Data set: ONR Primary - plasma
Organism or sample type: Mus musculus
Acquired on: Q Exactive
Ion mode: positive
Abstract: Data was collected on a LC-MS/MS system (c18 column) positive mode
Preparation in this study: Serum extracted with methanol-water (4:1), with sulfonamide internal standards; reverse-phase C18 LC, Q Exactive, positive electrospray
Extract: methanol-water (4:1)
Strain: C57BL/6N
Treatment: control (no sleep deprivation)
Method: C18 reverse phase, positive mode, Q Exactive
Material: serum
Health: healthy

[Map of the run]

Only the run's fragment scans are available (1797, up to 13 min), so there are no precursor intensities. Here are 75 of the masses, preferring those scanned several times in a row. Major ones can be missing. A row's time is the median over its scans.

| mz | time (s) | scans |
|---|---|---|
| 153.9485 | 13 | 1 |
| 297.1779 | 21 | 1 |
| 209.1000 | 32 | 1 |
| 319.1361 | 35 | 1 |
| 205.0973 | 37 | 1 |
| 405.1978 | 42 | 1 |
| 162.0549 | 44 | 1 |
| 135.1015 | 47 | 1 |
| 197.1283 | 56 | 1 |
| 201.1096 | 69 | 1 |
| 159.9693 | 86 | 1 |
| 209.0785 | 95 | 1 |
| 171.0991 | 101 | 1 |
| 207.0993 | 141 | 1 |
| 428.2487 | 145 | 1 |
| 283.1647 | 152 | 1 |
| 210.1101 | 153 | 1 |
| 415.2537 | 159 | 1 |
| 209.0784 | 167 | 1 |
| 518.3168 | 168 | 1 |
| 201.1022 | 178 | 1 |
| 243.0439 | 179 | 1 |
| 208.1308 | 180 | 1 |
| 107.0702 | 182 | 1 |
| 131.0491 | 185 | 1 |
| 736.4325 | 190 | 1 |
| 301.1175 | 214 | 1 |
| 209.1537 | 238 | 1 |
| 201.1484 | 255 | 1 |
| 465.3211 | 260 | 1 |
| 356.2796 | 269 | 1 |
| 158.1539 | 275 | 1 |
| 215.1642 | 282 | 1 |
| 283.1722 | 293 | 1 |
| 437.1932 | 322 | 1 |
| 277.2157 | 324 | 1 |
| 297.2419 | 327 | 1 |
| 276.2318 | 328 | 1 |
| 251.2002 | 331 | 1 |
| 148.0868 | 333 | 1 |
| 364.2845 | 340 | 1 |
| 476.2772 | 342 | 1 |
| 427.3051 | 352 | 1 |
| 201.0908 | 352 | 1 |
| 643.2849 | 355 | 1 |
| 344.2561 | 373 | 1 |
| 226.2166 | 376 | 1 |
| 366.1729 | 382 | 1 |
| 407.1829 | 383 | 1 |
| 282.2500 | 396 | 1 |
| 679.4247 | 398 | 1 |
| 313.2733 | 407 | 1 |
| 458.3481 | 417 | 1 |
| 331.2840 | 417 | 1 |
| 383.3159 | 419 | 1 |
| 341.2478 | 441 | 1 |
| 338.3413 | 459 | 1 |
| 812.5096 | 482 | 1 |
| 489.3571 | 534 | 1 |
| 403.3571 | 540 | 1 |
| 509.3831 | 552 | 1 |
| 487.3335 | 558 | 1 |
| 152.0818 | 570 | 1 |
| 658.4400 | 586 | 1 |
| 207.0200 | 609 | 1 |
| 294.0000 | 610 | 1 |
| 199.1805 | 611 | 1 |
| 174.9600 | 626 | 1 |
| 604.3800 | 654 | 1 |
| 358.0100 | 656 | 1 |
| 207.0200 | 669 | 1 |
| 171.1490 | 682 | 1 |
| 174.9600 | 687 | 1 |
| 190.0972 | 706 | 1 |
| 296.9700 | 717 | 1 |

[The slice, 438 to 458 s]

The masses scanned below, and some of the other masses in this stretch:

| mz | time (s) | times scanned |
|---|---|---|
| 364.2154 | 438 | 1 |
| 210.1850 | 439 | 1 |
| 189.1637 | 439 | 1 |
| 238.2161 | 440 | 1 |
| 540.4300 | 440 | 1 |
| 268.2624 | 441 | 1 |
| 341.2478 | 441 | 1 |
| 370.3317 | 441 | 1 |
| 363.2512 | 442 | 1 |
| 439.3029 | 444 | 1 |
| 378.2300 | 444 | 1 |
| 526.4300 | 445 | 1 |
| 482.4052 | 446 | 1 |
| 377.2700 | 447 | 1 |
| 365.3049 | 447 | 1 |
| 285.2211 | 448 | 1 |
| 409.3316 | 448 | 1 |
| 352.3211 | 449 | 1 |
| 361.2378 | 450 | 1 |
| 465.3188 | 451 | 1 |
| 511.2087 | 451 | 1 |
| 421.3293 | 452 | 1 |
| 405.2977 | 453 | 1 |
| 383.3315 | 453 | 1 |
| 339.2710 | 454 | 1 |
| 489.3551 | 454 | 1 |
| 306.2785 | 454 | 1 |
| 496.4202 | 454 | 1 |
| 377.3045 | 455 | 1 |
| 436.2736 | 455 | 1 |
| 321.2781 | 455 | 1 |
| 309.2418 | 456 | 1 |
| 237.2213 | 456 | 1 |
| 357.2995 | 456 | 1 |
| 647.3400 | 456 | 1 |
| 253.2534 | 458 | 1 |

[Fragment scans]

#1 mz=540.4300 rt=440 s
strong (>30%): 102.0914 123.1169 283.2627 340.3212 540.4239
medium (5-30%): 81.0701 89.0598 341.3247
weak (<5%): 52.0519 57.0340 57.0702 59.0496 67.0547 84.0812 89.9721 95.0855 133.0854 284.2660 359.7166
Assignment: By mass alone: 123.1169 C9H15+, 102.0914 C5H12NO+, 89.0598 C4H9O2+, 81.0701 C6H9+.

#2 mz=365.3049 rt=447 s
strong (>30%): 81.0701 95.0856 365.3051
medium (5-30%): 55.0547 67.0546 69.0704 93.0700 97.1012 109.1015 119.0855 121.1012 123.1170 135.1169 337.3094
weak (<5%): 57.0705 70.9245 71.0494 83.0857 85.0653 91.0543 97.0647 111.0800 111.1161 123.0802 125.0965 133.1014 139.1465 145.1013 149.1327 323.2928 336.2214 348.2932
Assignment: Composition C23H41O3+; not identified further. Estimated probability 0.98.
Assigned peaks:
- 55.0547: C4H7+
- 57.0705: C4H9+
- 67.0546: C5H7+
- 69.0704: C5H9+
- 71.0494: C4H7O+
- 81.0701: C6H9+
- 83.0857: C6H11+
- 85.0653: C5H9O+
- 91.0543: C7H7+
- 93.0700: C7H9+
- 95.0856: C7H11+
- 97.0647: C6H9O+
- 97.1012: C7H13+
- 109.1015: C8H13+
- 111.0800: C7H11O+
- 111.1161: C8H15+
- 119.0855: C9H11+
- 121.1012: C9H13+
- 123.0802: C8H11O+
- 123.1170: C9H15+
- 125.0965: C8H13O+
- 133.1014: C10H13+
- 135.1169: C10H15+
- 145.1013: C11H13+
- 149.1327: C11H17+
- 337.3094: C22H41O2+ (CO lost)
- 365.3051: C23H41O3+ (precursor)

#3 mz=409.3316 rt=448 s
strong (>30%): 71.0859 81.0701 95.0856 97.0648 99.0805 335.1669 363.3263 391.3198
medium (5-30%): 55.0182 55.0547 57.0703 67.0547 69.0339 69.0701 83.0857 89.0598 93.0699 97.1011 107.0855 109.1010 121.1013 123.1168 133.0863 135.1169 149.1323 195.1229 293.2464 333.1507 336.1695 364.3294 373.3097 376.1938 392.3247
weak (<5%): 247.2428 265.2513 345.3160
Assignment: Composition C25H45O4+; not identified further. Estimated probability 0.99.
Assigned peaks:
- 55.0182: C3H3O+
- 55.0547: C4H7+
- 57.0703: C4H9+
- 67.0547: C5H7+
- 69.0339: C4H5O+
- 69.0701: C5H9+
- 71.0859: C5H11+
- 81.0701: C6H9+
- 83.0857: C6H11+
- 93.0699: C7H9+
- 95.0856: C7H11+
- 97.0648: C6H9O+
- 97.1011: C7H13+
- 99.0805: C6H11O+
- 107.0855: C8H11+
- 109.1010: C8H13+
- 121.1013: C9H13+
- 123.1168: C9H15+
- 135.1169: C10H15+
- 149.1323: C11H17+
- 247.2428: C18H31+
- 293.2464: C19H33O2+
- 345.3160: C24H41O+ (CH2O2 + H2O lost)
- 363.3263: C24H43O2+ (CH2O2 lost)
- 373.3097: C25H41O2+ (2 H2O lost)
- 391.3198: C25H43O3+ (H2O lost)

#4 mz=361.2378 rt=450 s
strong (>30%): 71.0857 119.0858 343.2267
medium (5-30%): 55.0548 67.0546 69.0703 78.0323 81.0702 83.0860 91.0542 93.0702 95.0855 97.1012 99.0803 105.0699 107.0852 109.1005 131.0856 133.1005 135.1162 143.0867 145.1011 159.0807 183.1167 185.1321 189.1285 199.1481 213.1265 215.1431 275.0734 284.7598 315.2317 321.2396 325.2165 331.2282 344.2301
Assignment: Tentative composition C22H33O4+. Estimated probability 0.72.
Assigned peaks:
- 55.0548: C4H7+
- 67.0546: C5H7+
- 69.0703: C5H9+
- 71.0857: C5H11+
- 81.0702: C6H9+
- 83.0860: C6H11+
- 91.0542: C7H7+
- 93.0702: C7H9+
- 95.0855: C7H11+
- 97.1012: C7H13+
- 99.0803: C6H11O+
- 105.0699: C8H9+
- 107.0852: C8H11+
- 109.1005: C8H13+
- 119.0858: C9H11+
- 131.0856: C10H11+
- 133.1005: C10H13+
- 135.1162: C10H15+
- 145.1011: C11H13+
- 159.0807: C11H11O+
- 183.1167: C14H15+
- 185.1321: C14H17+
- 199.1481: C15H19+
- 213.1265: C15H17O+
- 215.1431: C15H19O+
- 315.2317: C21H31O2+ (CH2O2 lost)
- 325.2165: C22H29O2+ (2 H2O lost)
- 343.2267: C22H31O3+ (H2O lost)

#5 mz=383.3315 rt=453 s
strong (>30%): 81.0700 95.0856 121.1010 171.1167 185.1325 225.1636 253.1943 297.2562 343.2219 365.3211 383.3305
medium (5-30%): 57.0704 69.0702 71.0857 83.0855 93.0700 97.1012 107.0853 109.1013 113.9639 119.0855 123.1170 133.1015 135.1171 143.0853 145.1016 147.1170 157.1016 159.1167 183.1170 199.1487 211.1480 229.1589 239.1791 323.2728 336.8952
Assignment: Tentative composition C27H43O+. Estimated probability 0.69. Likely class: Steroids and steroid derivatives.
Assigned peaks:
- 57.0704: C4H9+
- 69.0702: C5H9+
- 71.0857: C5H11+
- 81.0700: C6H9+
- 83.0855: C6H11+
- 93.0700: C7H9+
- 95.0856: C7H11+
- 97.1012: C7H13+
- 107.0853: C8H11+
- 109.1013: C8H13+
- 119.0855: C9H11+
- 121.1010: C9H13+
- 123.1170: C9H15+
- 133.1015: C10H13+
- 135.1171: C10H15+
- 143.0853: C11H11+
- 145.1016: C11H13+
- 147.1170: C11H15+
- 157.1016: C12H13+
- 159.1167: C12H15+
- 171.1167: C13H15+
- 183.1170: C14H15+
- 185.1325: C14H17+
- 199.1487: C15H19+
- 211.1480: C16H19+
- 225.1636: C17H21+
- 229.1589: C16H21O+
- 239.1791: C18H23+
- 253.1943: C19H25+
- 323.2728: C24H35+ (C3H8O lost)
- 365.3211: C27H41+ (H2O lost)
- 383.3305: C27H43O+ (precursor)
Chance of each structure:
- CC(C)CCCC(C)C1CC=C2C3=C(CCC21C)C1(C)CCC(O)CC1=CC3 as [M+H]+ 20%
- 25-Dehydrovitamin D3, C=C(C)CCCC(C)C1CCC2C(=CC=C3CC(O)CCC3=C)CCCC21C as [M+H]+ 6%
- alfacalcidol, C=C1C(=CC=C2CCCC3(C)C2CCC3C(C)CCCC(C)C)CC(O)CC1O as [M+H-H2O]+ 5%
- none of these 69%

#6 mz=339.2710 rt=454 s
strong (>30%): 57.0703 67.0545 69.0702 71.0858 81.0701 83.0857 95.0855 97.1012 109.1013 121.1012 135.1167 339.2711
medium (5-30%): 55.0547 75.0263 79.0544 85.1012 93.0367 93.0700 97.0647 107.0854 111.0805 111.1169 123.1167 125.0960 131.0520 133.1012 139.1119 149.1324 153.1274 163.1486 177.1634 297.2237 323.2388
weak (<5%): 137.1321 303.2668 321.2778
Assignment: Ranked ion formulas (unconfirmed): C21H39OS+ 0.84. Under C21H39OS+: fragment formulas: 297.2237 C18H33OS+, 177.1634 C13H21+, 163.1486 C12H19+, 153.1274 C10H17O+, 149.1324 C11H17+, 139.1119 C9H15O+, 137.1321 C10H17+, 135.1167 C10H15+, 133.1012 C10H13+, 131.0520 C6H11OS+, 125.0960 C8H13O+, 123.1167 C9H15+, 121.1012 C9H13+, 111.1169 C8H15+, 111.0805 C7H11O+, 109.1013 C8H13+, 107.0854 C8H11+, 97.1012 C7H13+, 97.0647 C6H9O+, 95.0855 C7H11+, 93.0700 C7H9+, 93.0367 C3H9OS+, 85.1012 C6H13+, 83.0857 C6H11+, 81.0701 C6H9+, 79.0544 C6H7+, 75.0263 C3H7S+, 71.0858 C5H11+, 69.0702 C5H9+, 67.0545 C5H7+, 57.0703 C4H9+, 55.0547 C4H7+.

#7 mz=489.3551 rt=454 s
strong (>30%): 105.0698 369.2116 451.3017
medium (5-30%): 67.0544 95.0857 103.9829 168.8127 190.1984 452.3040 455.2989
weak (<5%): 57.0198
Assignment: By mass alone: 105.0698 C8H9+, 95.0857 C7H11+, 67.0544 C5H7+.

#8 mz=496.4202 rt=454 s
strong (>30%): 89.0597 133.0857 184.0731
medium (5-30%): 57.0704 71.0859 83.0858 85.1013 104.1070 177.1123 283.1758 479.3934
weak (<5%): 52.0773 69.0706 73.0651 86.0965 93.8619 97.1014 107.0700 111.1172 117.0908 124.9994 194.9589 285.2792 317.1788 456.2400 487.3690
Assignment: By mass alone: 133.0857 C6H13O3+, 104.1070 C5H14NO+, 89.0597 C4H9O2+, 85.1013 C6H13+, 83.0858 C6H11+, 71.0859 C5H11+, 57.0704 C4H9+.

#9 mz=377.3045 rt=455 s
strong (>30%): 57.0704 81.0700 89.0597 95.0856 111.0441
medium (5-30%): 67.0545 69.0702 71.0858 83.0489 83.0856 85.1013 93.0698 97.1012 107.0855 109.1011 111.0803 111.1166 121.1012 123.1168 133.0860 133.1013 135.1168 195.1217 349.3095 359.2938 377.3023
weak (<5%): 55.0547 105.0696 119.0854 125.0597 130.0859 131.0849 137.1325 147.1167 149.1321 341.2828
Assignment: Composition C24H41O3+; not identified further. Estimated probability 0.99.
Assigned peaks:
- 55.0547: C4H7+
- 57.0704: C4H9+
- 67.0545: C5H7+
- 69.0702: C5H9+
- 71.0858: C5H11+
- 81.0700: C6H9+
- 83.0489: C5H7O+
- 83.0856: C6H11+
- 85.1013: C6H13+
- 93.0698: C7H9+
- 95.0856: C7H11+
- 97.1012: C7H13+
- 105.0696: C8H9+
- 107.0855: C8H11+
- 109.1011: C8H13+
- 111.0441: C6H7O2+
- 111.0803: C7H11O+
- 111.1166: C8H15+
- 119.0854: C9H11+
- 121.1012: C9H13+
- 123.1168: C9H15+
- 125.0597: C7H9O2+
- 131.0849: C10H11+
- 133.1013: C10H13+
- 135.1168: C10H15+
- 137.1325: C10H17+
- 147.1167: C11H15+
- 349.3095: C23H41O2+ (CO lost)
- 359.2938: C24H39O2+ (H2O lost)
- 377.3023: C24H41O3+ (precursor)

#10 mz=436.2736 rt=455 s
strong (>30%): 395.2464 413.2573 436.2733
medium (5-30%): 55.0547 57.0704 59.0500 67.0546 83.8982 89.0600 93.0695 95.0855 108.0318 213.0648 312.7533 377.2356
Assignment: By mass alone: 95.0855 C7H11+, 93.0695 C7H9+, 89.0600 C4H9O2+, 67.0546 C5H7+, 57.0704 C4H9+, 55.0547 C4H7+.

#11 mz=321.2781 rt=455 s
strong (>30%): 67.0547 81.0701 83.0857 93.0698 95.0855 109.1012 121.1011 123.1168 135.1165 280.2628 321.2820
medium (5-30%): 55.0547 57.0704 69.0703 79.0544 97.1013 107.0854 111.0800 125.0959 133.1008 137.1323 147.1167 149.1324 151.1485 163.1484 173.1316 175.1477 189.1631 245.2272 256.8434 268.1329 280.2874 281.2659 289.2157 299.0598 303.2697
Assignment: Composition C21H37O2+; not identified further. Estimated probability 1.00.
Assigned peaks:
- 55.0547: C4H7+
- 57.0704: C4H9+
- 67.0547: C5H7+
- 69.0703: C5H9+
- 79.0544: C6H7+
- 81.0701: C6H9+
- 83.0857: C6H11+
- 93.0698: C7H9+
- 95.0855: C7H11+
- 97.1013: C7H13+
- 107.0854: C8H11+
- 109.1012: C8H13+
- 111.0800: C7H11O+
- 121.1011: C9H13+
- 123.1168: C9H15+
- 125.0959: C8H13O+
- 133.1008: C10H13+
- 135.1165: C10H15+
- 137.1323: C10H17+
- 147.1167: C11H15+
- 149.1324: C11H17+
- 151.1485: C11H19+
- 163.1484: C12H19+
- 173.1316: C13H17+
- 175.1477: C13H19+
- 189.1631: C14H21+
- 245.2272: C18H29+ (C3H8O2 lost)
- 321.2820: C21H37O2+ (precursor)

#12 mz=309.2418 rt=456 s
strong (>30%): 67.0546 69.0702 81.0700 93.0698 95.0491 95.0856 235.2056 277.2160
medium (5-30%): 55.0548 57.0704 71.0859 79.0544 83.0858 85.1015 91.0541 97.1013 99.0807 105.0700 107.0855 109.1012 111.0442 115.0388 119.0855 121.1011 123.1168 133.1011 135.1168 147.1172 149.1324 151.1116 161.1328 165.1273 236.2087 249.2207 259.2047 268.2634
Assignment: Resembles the [M+H]+ spectrum of FA 18:3;O (m/z 295.2268); the precursor differs by +CH2. Likely C19H32O3, observed as [M+H]+. Treat the relationship as a lead only.
Assigned peaks:
- 55.0548: C4H7+
- 57.0704: C4H9+
- 67.0546: C5H7+
- 69.0702: C5H9+
- 71.0859: C5H11+
- 79.0544: C6H7+
- 81.0700: C6H9+
- 83.0858: C6H11+
- 85.1015: C6H13+
- 91.0541: C7H7+
- 93.0698: C7H9+
- 95.0491: C6H7O+
- 95.0856: C7H11+
- 97.1013: C7H13+
- 99.0807: C6H11O+
- 105.0700: C8H9+
- 107.0855: C8H11+
- 109.1012: C8H13+
- 119.0855: C9H11+
- 121.1011: C9H13+
- 123.1168: C9H15+
- 133.1011: C10H13+
- 135.1168: C10H15+
- 147.1172: C11H15+
- 149.1324: C11H17+
- 151.1116: C10H15O+
- 161.1328: C12H17+
- 165.1273: C11H17O+
- 249.2207: C17H29O+ (C2H4O2 lost)
- 259.2047: C18H27O+
- 277.2160: C18H29O2+ (CH4O lost)

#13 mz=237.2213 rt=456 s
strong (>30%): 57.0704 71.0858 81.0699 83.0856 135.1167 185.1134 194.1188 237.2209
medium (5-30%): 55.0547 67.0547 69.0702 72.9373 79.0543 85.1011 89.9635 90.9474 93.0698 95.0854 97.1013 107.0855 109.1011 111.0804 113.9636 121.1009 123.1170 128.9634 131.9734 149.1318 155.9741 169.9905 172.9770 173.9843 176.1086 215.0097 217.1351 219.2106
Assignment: Composition C16H29O+; not identified further. Estimated probability 1.00.
Assigned peaks:
- 55.0547: C4H7+
- 57.0704: C4H9+
- 67.0547: C5H7+
- 69.0702: C5H9+
- 71.0858: C5H11+
- 79.0543: C6H7+
- 81.0699: C6H9+
- 83.0856: C6H11+
- 85.1011: C6H13+
- 93.0698: C7H9+
- 95.0854: C7H11+
- 97.1013: C7H13+
- 107.0855: C8H11+
- 109.1011: C8H13+
- 111.0804: C7H11O+
- 121.1009: C9H13+
- 123.1170: C9H15+
- 135.1167: C10H15+
- 149.1318: C11H17+ (C5H12O lost)
- 219.2106: C16H27+ (H2O lost)
- 237.2209: C16H29O+ (precursor)

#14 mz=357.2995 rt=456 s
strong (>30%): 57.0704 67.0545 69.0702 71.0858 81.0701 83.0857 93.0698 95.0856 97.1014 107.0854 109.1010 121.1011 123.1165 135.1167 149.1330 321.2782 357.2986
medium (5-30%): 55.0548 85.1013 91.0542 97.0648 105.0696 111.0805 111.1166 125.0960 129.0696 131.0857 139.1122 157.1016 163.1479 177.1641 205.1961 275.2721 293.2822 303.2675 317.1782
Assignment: C21H41O4+; most likely C21H40O4 as [M+H]+. No structure assigned. Estimated probability 0.94. Likely class: Fatty Acyls.
Assigned peaks:
- 55.0548: C4H7+
- 57.0704: C4H9+
- 67.0545: C5H7+
- 69.0702: C5H9+
- 71.0858: C5H11+
- 81.0701: C6H9+
- 83.0857: C6H11+
- 85.1013: C6H13+
- 91.0542: C7H7+
- 93.0698: C7H9+
- 95.0856: C7H11+
- 97.0648: C6H9O+
- 97.1014: C7H13+
- 105.0696: C8H9+
- 107.0854: C8H11+
- 109.1010: C8H13+
- 111.0805: C7H11O+
- 111.1166: C8H15+
- 121.1011: C9H13+
- 123.1165: C9H15+
- 125.0960: C8H13O+
- 129.0696: C10H9+
- 131.0857: C10H11+
- 135.1167: C10H15+
- 139.1122: C9H15O+
- 149.1330: C11H17+
- 157.1016: C12H13+
- 163.1479: C12H19+
- 177.1641: C13H21+
- 303.2675: C21H35O+ (3 H2O lost)
- 321.2782: C21H37O2+ (2 H2O lost)
- 357.2986: C21H41O4+ (precursor)
Chance of each structure for C21H40O4 [M+H]+:
- Japanic acid, O=C(O)CCCCCCCCCCCCCCCCCCCC(=O)O 46%
- none of these 54%

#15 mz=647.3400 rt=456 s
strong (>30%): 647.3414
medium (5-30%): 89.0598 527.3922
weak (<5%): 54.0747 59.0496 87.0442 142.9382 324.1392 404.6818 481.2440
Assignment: By mass alone: 89.0598 C4H9O2+, 87.0442 C4H7O2+, 59.0496 C3H7O+.

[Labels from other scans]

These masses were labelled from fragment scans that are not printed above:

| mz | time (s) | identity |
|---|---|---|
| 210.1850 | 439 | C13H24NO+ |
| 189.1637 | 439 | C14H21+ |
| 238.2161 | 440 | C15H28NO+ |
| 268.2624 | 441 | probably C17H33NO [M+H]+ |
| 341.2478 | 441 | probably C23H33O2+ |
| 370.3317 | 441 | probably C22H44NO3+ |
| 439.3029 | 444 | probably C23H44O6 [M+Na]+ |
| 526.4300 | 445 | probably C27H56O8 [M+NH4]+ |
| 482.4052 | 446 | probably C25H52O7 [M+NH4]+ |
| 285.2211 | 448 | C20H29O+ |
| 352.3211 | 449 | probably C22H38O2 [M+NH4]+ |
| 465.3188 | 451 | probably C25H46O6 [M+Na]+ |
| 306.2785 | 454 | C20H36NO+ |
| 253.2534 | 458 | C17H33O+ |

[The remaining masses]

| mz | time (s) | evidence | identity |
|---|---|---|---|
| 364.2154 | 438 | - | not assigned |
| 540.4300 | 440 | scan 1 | not assigned |
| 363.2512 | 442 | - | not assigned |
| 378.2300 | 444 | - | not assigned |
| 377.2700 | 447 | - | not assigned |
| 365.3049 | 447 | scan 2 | C23H41O3+ |
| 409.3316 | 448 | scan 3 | C25H45O4+ |
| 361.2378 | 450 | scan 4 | tentatively C22H33O4+ |
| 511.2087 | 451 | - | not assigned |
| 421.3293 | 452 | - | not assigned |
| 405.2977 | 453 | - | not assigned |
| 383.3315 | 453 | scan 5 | tentatively C27H43O+ |
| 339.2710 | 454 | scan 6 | not assigned |
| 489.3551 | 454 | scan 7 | not assigned |
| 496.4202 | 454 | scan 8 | not assigned |
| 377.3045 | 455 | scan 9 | C24H41O3+ |
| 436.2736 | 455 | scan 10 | not assigned |
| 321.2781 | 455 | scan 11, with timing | probably [M+H-2H2O]+ of the molecule that gives 357.2995 (C21H40O4) |
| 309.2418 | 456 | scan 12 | probably C19H32O3 [M+H]+ |
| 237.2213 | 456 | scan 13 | C16H29O+ |
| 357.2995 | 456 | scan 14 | probably C21H40O4 [M+H]+ |
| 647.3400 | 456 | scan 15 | not assigned |

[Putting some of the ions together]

- At 456 s, 2 masses probably come from one molecule, C21H40O4: 357.2995 [M+H]+ and 321.2781 [M+H-2H2O]+.